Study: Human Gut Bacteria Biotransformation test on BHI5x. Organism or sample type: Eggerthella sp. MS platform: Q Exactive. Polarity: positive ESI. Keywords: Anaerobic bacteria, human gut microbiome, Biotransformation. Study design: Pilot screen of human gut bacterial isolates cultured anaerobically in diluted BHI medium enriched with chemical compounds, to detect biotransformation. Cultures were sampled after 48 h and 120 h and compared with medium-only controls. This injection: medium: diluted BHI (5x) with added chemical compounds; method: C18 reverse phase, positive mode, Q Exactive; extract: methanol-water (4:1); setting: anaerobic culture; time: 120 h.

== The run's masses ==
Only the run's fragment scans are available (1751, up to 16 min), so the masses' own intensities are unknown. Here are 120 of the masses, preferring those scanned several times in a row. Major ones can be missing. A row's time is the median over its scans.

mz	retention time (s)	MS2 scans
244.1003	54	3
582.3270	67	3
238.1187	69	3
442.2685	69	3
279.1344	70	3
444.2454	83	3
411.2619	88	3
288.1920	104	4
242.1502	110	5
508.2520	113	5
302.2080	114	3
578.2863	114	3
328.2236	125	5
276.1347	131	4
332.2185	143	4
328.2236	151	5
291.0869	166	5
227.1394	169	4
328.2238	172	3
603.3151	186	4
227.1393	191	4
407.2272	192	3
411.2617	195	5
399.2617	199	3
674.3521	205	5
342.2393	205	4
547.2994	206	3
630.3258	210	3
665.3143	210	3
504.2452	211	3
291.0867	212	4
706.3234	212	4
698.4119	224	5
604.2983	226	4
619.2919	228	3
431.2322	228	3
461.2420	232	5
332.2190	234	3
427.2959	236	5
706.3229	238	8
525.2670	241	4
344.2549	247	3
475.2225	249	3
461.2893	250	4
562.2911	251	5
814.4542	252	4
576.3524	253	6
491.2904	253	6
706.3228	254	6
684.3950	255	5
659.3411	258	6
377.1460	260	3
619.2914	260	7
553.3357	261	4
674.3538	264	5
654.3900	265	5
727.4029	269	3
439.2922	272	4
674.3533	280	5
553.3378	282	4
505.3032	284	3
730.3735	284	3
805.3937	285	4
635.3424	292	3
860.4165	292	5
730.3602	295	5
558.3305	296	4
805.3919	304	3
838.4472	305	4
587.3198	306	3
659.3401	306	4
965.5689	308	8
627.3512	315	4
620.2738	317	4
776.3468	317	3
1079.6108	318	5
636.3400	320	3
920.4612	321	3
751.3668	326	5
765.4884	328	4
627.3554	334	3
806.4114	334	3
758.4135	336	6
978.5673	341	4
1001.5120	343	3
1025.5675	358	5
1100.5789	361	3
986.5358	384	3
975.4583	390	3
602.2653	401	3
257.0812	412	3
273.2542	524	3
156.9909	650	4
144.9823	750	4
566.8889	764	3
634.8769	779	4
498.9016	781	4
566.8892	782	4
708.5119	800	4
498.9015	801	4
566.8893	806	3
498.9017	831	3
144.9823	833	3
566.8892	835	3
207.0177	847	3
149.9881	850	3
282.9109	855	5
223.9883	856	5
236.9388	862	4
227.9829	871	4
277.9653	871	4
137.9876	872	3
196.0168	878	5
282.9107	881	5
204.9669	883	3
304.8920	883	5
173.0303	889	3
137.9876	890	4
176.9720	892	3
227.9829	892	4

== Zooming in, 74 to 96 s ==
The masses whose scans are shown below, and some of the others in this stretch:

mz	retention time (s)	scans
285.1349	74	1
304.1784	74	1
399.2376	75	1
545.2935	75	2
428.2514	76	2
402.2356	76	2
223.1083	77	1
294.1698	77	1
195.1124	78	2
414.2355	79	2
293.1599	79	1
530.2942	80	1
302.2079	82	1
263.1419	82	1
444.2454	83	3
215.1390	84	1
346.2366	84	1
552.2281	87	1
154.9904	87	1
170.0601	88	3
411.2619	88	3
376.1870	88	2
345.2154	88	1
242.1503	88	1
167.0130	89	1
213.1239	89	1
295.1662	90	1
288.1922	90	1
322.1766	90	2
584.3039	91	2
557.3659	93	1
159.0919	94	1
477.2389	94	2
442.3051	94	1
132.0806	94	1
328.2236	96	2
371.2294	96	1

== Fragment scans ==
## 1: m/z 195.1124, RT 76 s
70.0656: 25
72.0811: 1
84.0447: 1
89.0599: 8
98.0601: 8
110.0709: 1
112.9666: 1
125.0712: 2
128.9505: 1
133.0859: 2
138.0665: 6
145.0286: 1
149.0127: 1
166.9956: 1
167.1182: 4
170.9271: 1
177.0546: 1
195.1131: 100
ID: Likely formula C10H14N2O2 ([M+H]+, ion C10H15N2O2+). Likely class: Carboxylic acids and derivatives.
Ranked candidates for C10H14N2O2 [M+H]+: 0.34 O=C1C2CCCN2C(=O)C2CCCN12; 0.04 C=CCC1NC(=O)C2CCCN2C1=O; 0.62 not listed
Assigned peaks: m/z 195.1131 precursor; m/z 167.1182 C9H15N2O+ (CO lost); m/z 125.0712 C6H9N2O+ (C4H6O lost); m/z 98.0601 C5H8NO+ (C5H7NO lost); m/z 70.0656 C4H8N+

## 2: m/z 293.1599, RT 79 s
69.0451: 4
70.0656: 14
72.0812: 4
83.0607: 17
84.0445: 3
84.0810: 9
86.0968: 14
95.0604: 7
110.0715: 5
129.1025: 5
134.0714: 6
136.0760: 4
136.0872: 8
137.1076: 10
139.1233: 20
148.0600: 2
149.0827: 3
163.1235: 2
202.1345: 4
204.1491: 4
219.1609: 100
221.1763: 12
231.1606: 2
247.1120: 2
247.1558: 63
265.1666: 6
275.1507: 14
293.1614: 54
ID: Ion formula probably C14H21N4O3+. A better scan would help confirm this.
Assigned peaks: m/z 293.1614 precursor; m/z 275.1507 C14H19N4O2+ (H2O lost); m/z 265.1666 C13H21N4O2+ (CO lost); m/z 247.1558 C13H19N4O+ (CH2O2 lost); m/z 221.1763 C12H21N4+ (C2O3 lost); m/z 219.1609 C12H19N4+ (C2H2O3 lost); m/z 204.1491 C12H18N3+ (C2H3NO3 lost); m/z 202.1345 C12H16N3+ (C2H5NO3 lost); m/z 139.1233 C8H15N2+; m/z 137.1076 C8H13N2+; m/z 136.0872 C7H10N3+; m/z 134.0714 C7H8N3+; m/z 129.1025 C6H13N2O+; m/z 110.0715 C5H8N3+; m/z 95.0604 C5H7N2+; m/z 86.0968 C5H12N+; m/z 84.0810 C5H10N+; m/z 83.0607 C4H7N2+; m/z 70.0656 C4H8N+

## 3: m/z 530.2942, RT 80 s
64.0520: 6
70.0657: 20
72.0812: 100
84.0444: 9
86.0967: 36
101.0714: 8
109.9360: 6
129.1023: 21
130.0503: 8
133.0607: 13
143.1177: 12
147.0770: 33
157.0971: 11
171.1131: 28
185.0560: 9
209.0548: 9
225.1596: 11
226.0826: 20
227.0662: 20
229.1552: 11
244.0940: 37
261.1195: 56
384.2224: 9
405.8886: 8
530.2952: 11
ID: Likely formula C22H39N7O8 ([M+H]+, ion C22H40N7O8+). Likely class: Polypeptides. A better scan would help confirm this.
Assigned peaks: m/z 530.2952 precursor; m/z 261.1195 C9H17N4O5+; m/z 229.1552 C11H21N2O3+; m/z 227.0662 C9H11N2O5+; m/z 226.0826 C9H12N3O4+; m/z 225.1596 C12H21N2O2+; m/z 185.0560 C7H9N2O4+; m/z 171.1131 C8H15N2O2+; m/z 157.0971 C7H13N2O2+; m/z 147.0770 C5H11N2O3+; m/z 143.1177 C7H15N2O+; m/z 133.0607 C4H9N2O3+; m/z 130.0503 C5H8NO3+; m/z 129.1023 C6H13N2O+; m/z 101.0714 C4H9N2O+; m/z 86.0967 C5H12N+; m/z 84.0444 C4H6NO+; m/z 72.0812 C4H10N+; m/z 70.0657 C4H8N+

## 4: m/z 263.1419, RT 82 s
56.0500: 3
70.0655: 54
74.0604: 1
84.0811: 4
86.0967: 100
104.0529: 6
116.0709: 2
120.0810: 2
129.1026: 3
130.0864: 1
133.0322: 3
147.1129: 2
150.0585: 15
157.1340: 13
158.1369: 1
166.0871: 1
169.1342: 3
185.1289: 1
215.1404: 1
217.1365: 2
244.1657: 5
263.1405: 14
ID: Likely formula C11H22N2O3S ([M+H]+, ion C11H23N2O3S+).
Ranked candidates for C11H22N2O3S [M+H]+: 0.17 Leu-met, CSCCC(NC(=O)C(N)CC(C)C)C(=O)O; 0.07 H-Ile-Met-OH, CCC(C)C(N)C(=O)NC(CCSC)C(=O)O; 0.76 not listed
Assigned peaks: m/z 263.1405 precursor; m/z 157.1340 C8H17N2O+; m/z 150.0585 C5H12NO2S+; m/z 104.0529 C4H10NS+; m/z 86.0967 C5H12N+; m/z 70.0655 C4H8N+

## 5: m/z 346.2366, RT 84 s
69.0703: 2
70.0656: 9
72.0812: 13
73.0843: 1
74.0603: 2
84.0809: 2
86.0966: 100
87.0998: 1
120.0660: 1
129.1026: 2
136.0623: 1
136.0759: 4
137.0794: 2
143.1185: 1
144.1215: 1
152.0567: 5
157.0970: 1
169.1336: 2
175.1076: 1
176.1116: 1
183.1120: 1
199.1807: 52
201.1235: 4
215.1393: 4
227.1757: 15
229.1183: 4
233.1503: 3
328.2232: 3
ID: Low-mass fragments fit 86.0966 C5H12N+, 72.0812 C4H10N+, 70.0656 C4H8N+. Often a marker: 86.0966 (leucine or isoleucine immonium); isomers are possible.

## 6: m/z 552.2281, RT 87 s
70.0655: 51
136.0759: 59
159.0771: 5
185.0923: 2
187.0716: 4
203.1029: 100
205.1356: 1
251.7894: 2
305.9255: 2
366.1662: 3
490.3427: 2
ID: Tentatively CC(NC(=O)C(N)CC(=O)O)C(=O)NC(Cc1ccc(O)cc1)C(=O)N1CCCC1C(=O)NC(CO)C(=O)O or a related isomer (C24H33N5O10, [M+H]+). Likely class: Polypeptides.
Ranked candidates for C24H33N5O10 [M+H]+: 0.24 CC(NC(=O)C(N)CC(=O)O)C(=O)NC(Cc1ccc(O)cc1)C(=O)N1CCCC1C(=O)NC(CO)C(=O)O; 0.03 NCC(=O)NC(CCC(=O)O)C(=O)NC(Cc1ccc(O)cc1)C(=O)N1CCCC1C(=O)NC(CO)C(=O)O (in silico); 0.73 not listed
Assigned peaks: m/z 203.1029 C8H15N2O4+; m/z 159.0771 C6H11N2O3+; m/z 136.0759 C8H10NO+; m/z 70.0655 C4H8N+

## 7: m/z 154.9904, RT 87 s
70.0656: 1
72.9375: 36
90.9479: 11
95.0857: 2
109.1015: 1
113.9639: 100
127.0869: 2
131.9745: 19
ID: Reads as inorganic or metal-containing ion.

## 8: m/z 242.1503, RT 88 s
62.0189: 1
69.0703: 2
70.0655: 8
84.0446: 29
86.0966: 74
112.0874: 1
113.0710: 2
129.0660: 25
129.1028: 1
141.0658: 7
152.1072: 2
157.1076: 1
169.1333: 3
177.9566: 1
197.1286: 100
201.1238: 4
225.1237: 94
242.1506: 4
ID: Tentatively CC(C)CC1NC(=O)C(CCC(N)=O)NC1=O or a related isomer (C11H19N3O3, [M+H]+). Likely class: Carboxylic acids and derivatives.
Assigned peaks: m/z 242.1506 precursor; m/z 225.1237 C11H17N2O3+ (NH3 lost); m/z 201.1238 C9H17N2O3+ (C2H3N lost); m/z 197.1286 C10H17N2O2+ (CH3NO lost); m/z 141.0658 C6H9N2O2+; m/z 129.0660 C5H9N2O2+; m/z 86.0966 C5H12N+; m/z 84.0446 C4H6NO+; m/z 70.0655 C4H8N+

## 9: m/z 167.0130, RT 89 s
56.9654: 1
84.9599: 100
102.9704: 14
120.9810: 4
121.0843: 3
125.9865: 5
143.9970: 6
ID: Reads as inorganic or metal-containing ion.

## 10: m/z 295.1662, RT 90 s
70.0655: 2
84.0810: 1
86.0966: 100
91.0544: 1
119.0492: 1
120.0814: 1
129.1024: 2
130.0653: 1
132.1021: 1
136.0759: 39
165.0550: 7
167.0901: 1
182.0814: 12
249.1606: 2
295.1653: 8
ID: Tentatively H-Leu-Tyr-OH, CC(C)CC(N)C(=O)NC(Cc1ccc(O)cc1)C(=O)O or a related isomer (C15H22N2O4, [M+H]+). Likely class: Carboxylic acids and derivatives.
Assigned peaks: m/z 295.1653 precursor; m/z 182.0814 C9H12NO3+; m/z 165.0550 C9H9O3+; m/z 136.0759 C8H10NO+; m/z 86.0966 C5H12N+

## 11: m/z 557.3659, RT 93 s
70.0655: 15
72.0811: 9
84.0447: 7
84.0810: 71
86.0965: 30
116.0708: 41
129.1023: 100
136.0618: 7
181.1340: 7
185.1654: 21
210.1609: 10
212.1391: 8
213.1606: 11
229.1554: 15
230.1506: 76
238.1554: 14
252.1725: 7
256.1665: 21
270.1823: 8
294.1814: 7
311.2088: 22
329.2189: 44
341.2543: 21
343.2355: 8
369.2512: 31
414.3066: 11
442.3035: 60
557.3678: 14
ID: Tentatively CCC(C)C(NC(=O)C(NC(=O)C(CCCCN)NC(=O)C(N)C(C)O)C(C)C)C(=O)N1CCCC1C(=O)O or a related isomer (C26H48N6O7, [M+H]+).
Ranked candidates for C26H48N6O7 [M+H]+: 0.14 CCC(C)C(NC(=O)C(NC(=O)C(CCCCN)NC(=O)C(N)C(C)O)C(C)C)C(=O)N1CCCC1C(=O)O; 0.86 not listed
Assigned peaks: m/z 557.3678 precursor; m/z 442.3035 C21H40N5O5+; m/z 414.3066 C20H40N5O4+; m/z 341.2543 C17H33N4O3+; m/z 329.2189 C15H29N4O4+; m/z 311.2088 C15H27N4O3+; m/z 294.1814 C15H24N3O3+; m/z 270.1823 C13H24N3O3+; m/z 256.1665 C12H22N3O3+; m/z 238.1554 C12H20N3O2+; m/z 230.1506 C10H20N3O3+; m/z 229.1554 C11H21N2O3+; m/z 213.1606 C11H21N2O2+; m/z 212.1391 C10H18N3O2+; m/z 210.1609 C11H20N3O+; m/z 185.1654 C10H21N2O+; m/z 181.1340 C10H17N2O+; m/z 136.0618 C5H6N5+; m/z 129.1023 C6H13N2O+; m/z 116.0708 C5H10NO2+; m/z 86.0965 C5H12N+; m/z 84.0810 C5H10N+; m/z 84.0447 C4H6NO+; m/z 72.0811 C4H10N+; m/z 70.0655 C4H8N+

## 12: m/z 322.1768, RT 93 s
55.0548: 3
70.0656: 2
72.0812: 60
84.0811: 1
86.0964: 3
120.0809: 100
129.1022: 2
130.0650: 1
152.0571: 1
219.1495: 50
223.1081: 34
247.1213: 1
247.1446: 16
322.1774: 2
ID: Likely Val-Phe-Gly, CC(C)C(N)C(=O)NC(Cc1ccccc1)C(=O)NCC(=O)O or a close isomer (C16H23N3O4, [M+H]+). Likely class: Polypeptides.
Assigned peaks: m/z 322.1774 precursor; m/z 247.1446 C14H19N2O2+ (C2H5NO2 lost); m/z 223.1081 C11H15N2O3+ (C5H9NO lost); m/z 219.1495 C13H19N2O+; m/z 120.0809 C8H10N+; m/z 72.0812 C4H10N+

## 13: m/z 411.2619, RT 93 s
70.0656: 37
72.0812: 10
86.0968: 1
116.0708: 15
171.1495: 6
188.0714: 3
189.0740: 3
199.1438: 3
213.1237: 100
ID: Likely CC(C)C(N)C(=O)NC(C(=O)N1CCCC1C(=O)N1CCCC1C(=O)O)C(C)C or a close isomer (C20H34N4O5, [M+H]+). Likely class: Polypeptides.
Assigned peaks: m/z 213.1237 C10H17N2O3+; m/z 171.1495 C9H19N2O+; m/z 116.0708 C5H10NO2+; m/z 72.0812 C4H10N+; m/z 70.0656 C4H8N+

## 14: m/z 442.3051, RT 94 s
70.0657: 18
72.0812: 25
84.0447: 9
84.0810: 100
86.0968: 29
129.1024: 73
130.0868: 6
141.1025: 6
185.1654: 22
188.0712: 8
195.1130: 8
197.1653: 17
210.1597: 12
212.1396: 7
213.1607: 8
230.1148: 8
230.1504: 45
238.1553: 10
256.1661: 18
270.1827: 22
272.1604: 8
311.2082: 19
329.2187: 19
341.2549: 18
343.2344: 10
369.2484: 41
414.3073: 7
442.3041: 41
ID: Low-mass fragments fit 141.1025 C7H13N2O+, 130.0868 C6H12NO2+, 129.1024 C6H13N2O+, 86.0968 C5H12N+, 84.0810 C5H10N+, 84.0447 C4H6NO+, 72.0812 C4H10N+, 70.0657 C4H8N+. Often a marker: 86.0968 (leucine or isoleucine immonium), 84.0810 (lysine or pipecolate immonium), 70.0657 (proline immonium); isomers are possible.

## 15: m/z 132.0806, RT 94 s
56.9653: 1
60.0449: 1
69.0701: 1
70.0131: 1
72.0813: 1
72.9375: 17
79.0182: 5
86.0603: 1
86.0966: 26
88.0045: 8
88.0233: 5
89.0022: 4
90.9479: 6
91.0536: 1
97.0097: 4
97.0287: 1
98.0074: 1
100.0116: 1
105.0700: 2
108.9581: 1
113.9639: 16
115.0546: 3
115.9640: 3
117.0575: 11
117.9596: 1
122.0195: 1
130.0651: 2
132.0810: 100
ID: Ion formula probably C9H10N+. May be an in-source fragment.

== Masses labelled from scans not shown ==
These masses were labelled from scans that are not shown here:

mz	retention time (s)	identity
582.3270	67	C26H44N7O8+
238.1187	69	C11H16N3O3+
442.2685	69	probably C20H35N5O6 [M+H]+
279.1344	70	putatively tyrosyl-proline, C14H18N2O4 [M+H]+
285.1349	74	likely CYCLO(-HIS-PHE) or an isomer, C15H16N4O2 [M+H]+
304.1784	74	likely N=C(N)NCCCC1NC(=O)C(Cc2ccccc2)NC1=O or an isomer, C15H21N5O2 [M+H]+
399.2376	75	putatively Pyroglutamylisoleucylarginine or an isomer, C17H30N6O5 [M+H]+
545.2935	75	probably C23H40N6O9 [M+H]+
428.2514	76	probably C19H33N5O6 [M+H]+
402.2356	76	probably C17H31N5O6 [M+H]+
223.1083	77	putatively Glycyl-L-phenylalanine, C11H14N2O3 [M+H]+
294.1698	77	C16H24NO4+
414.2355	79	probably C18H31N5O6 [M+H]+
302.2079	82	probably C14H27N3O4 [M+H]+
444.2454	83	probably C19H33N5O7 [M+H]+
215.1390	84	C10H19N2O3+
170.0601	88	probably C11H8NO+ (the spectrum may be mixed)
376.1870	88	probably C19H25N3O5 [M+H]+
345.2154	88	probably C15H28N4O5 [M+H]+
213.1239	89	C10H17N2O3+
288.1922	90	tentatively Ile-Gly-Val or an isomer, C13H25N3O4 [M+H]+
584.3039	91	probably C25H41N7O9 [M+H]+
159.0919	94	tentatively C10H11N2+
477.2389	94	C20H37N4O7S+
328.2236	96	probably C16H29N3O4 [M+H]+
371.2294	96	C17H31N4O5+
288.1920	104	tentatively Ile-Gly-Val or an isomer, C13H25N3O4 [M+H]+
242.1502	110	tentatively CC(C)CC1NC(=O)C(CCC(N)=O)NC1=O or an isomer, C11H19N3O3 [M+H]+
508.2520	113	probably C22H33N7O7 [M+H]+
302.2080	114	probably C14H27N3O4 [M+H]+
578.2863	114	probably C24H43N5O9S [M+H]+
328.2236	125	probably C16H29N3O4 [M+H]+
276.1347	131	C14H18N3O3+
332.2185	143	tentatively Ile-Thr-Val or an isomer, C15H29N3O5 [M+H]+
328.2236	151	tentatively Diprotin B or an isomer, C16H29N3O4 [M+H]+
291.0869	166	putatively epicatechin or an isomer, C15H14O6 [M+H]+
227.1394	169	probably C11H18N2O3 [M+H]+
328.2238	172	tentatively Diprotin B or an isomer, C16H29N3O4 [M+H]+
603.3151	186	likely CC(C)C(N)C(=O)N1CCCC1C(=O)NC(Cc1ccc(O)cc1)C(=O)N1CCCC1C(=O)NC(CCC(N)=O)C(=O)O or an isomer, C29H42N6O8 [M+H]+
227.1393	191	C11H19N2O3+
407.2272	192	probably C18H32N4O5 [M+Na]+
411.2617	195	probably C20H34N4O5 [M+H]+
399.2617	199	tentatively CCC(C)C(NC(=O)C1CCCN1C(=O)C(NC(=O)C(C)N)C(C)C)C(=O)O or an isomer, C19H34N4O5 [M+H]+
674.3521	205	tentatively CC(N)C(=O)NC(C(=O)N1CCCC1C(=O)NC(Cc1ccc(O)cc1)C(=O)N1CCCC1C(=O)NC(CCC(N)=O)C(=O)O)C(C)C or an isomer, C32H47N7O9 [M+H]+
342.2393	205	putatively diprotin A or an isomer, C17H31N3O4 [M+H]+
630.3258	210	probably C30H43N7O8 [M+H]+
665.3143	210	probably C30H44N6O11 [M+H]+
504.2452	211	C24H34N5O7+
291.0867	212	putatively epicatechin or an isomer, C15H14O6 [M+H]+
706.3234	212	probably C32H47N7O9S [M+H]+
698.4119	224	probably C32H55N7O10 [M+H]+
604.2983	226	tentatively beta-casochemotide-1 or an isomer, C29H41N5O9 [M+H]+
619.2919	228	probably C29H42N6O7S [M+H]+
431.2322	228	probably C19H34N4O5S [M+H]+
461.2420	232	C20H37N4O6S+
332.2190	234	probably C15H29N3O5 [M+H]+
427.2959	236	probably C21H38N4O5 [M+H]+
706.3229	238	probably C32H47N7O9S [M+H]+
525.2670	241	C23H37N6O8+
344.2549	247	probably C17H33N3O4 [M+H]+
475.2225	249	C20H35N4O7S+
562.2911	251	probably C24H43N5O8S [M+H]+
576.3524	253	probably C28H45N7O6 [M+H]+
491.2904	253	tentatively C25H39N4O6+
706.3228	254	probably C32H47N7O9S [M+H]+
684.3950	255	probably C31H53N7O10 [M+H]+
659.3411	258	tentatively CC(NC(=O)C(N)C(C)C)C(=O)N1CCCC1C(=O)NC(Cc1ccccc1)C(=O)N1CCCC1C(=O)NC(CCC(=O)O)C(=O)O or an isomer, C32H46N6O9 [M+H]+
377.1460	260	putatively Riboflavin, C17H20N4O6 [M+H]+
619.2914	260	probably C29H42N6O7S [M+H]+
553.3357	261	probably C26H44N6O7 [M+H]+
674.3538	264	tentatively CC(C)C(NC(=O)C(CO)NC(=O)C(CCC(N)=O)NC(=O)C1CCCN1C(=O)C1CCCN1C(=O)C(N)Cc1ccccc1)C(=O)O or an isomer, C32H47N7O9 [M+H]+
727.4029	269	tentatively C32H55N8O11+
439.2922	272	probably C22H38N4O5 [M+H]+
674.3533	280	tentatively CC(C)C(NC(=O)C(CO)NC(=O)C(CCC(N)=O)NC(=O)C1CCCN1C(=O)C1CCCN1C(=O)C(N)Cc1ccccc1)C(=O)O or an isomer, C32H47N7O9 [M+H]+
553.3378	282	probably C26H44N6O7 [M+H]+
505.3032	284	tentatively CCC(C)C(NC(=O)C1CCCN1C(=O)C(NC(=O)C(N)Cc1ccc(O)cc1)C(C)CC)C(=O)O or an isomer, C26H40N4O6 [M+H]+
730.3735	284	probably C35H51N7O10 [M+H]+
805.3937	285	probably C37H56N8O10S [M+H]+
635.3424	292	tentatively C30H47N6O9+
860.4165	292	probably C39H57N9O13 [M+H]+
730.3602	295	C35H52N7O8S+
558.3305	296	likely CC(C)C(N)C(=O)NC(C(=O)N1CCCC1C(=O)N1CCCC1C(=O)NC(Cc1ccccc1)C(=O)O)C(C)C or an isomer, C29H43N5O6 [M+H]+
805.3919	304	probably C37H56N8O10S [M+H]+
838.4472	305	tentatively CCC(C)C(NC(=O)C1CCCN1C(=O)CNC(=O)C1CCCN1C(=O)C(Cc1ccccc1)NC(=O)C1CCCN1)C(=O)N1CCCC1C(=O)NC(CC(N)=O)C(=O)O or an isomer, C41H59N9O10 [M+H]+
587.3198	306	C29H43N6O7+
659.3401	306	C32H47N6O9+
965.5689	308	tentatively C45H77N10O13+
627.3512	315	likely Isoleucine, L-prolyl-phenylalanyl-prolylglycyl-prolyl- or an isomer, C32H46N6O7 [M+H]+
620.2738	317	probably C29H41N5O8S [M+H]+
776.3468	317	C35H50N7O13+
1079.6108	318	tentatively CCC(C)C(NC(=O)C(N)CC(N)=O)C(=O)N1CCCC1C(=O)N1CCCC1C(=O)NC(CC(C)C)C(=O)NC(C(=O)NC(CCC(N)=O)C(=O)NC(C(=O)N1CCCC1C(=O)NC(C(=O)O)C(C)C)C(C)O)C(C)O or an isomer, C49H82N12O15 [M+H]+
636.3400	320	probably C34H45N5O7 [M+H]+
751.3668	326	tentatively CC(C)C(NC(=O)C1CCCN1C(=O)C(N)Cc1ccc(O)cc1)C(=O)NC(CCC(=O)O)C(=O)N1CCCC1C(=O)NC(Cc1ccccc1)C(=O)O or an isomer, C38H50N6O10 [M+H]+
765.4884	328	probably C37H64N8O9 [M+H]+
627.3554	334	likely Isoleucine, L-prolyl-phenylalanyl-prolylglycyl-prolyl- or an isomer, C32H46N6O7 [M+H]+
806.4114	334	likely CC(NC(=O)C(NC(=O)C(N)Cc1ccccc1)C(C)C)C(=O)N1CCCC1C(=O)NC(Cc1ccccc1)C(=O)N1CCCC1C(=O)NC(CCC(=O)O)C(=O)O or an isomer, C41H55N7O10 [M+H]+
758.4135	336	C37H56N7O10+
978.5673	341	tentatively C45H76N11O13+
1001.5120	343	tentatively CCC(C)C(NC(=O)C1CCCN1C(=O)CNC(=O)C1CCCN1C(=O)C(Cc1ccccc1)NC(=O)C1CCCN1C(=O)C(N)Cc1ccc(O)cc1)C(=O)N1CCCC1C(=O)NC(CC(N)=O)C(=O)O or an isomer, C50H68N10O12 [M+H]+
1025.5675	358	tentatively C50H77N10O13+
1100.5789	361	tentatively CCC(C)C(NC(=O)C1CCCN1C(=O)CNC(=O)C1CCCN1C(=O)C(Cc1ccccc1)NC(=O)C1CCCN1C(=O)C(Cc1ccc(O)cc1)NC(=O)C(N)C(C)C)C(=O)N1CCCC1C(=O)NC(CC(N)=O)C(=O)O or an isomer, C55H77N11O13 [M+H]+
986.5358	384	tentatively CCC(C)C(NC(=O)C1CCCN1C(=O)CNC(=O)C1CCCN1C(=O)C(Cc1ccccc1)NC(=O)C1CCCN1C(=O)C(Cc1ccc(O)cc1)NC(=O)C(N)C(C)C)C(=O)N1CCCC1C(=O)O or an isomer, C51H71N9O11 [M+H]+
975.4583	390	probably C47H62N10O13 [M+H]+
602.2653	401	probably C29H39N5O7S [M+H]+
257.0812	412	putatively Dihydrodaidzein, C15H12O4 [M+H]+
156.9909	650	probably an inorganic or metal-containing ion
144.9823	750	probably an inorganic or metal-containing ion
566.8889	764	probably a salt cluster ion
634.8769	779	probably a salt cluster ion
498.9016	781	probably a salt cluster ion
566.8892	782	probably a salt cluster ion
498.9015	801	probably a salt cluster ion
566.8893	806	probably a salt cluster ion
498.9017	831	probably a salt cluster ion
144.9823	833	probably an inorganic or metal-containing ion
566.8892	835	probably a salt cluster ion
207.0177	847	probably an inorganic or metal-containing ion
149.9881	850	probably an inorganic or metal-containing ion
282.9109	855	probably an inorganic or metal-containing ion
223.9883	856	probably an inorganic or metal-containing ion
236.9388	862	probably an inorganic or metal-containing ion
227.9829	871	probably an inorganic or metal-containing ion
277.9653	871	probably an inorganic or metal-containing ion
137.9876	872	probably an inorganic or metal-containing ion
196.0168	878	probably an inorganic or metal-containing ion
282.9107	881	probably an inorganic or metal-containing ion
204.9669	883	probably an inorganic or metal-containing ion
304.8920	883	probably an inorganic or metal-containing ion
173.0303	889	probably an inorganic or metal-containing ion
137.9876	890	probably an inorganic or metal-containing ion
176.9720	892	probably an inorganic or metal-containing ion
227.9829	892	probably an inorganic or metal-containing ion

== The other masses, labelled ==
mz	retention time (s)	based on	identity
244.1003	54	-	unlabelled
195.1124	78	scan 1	probably C10H14N2O2 [M+H]+
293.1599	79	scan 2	tentatively C14H21N4O3+
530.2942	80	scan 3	probably C22H39N7O8 [M+H]+
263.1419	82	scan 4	probably C11H22N2O3S [M+H]+
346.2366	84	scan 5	unlabelled
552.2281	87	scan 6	tentatively CC(NC(=O)C(N)CC(=O)O)C(=O)NC(Cc1ccc(O)cc1)C(=O)N1CCCC1C(=O)NC(CO)C(=O)O or an isomer, C24H33N5O10 [M+H]+
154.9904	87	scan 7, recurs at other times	probably an inorganic or metal-containing ion (perhaps background, or a peak's tail)
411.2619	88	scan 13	likely CC(C)C(N)C(=O)NC(C(=O)N1CCCC1C(=O)N1CCCC1C(=O)O)C(C)C or an isomer, C20H34N4O5 [M+H]+
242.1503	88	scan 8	tentatively CC(C)CC1NC(=O)C(CCC(N)=O)NC1=O or an isomer, C11H19N3O3 [M+H]+
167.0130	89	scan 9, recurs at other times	probably an inorganic or metal-containing ion (perhaps background, or a peak's tail)
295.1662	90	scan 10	tentatively H-Leu-Tyr-OH or an isomer, C15H22N2O4 [M+H]+
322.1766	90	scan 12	likely Val-Phe-Gly or an isomer, C16H23N3O4 [M+H]+
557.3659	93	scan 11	tentatively CCC(C)C(NC(=O)C(NC(=O)C(CCCCN)NC(=O)C(N)C(C)O)C(C)C)C(=O)N1CCCC1C(=O)O or an isomer, C26H48N6O7 [M+H]+
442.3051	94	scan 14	unlabelled
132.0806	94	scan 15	tentatively C9H10N+
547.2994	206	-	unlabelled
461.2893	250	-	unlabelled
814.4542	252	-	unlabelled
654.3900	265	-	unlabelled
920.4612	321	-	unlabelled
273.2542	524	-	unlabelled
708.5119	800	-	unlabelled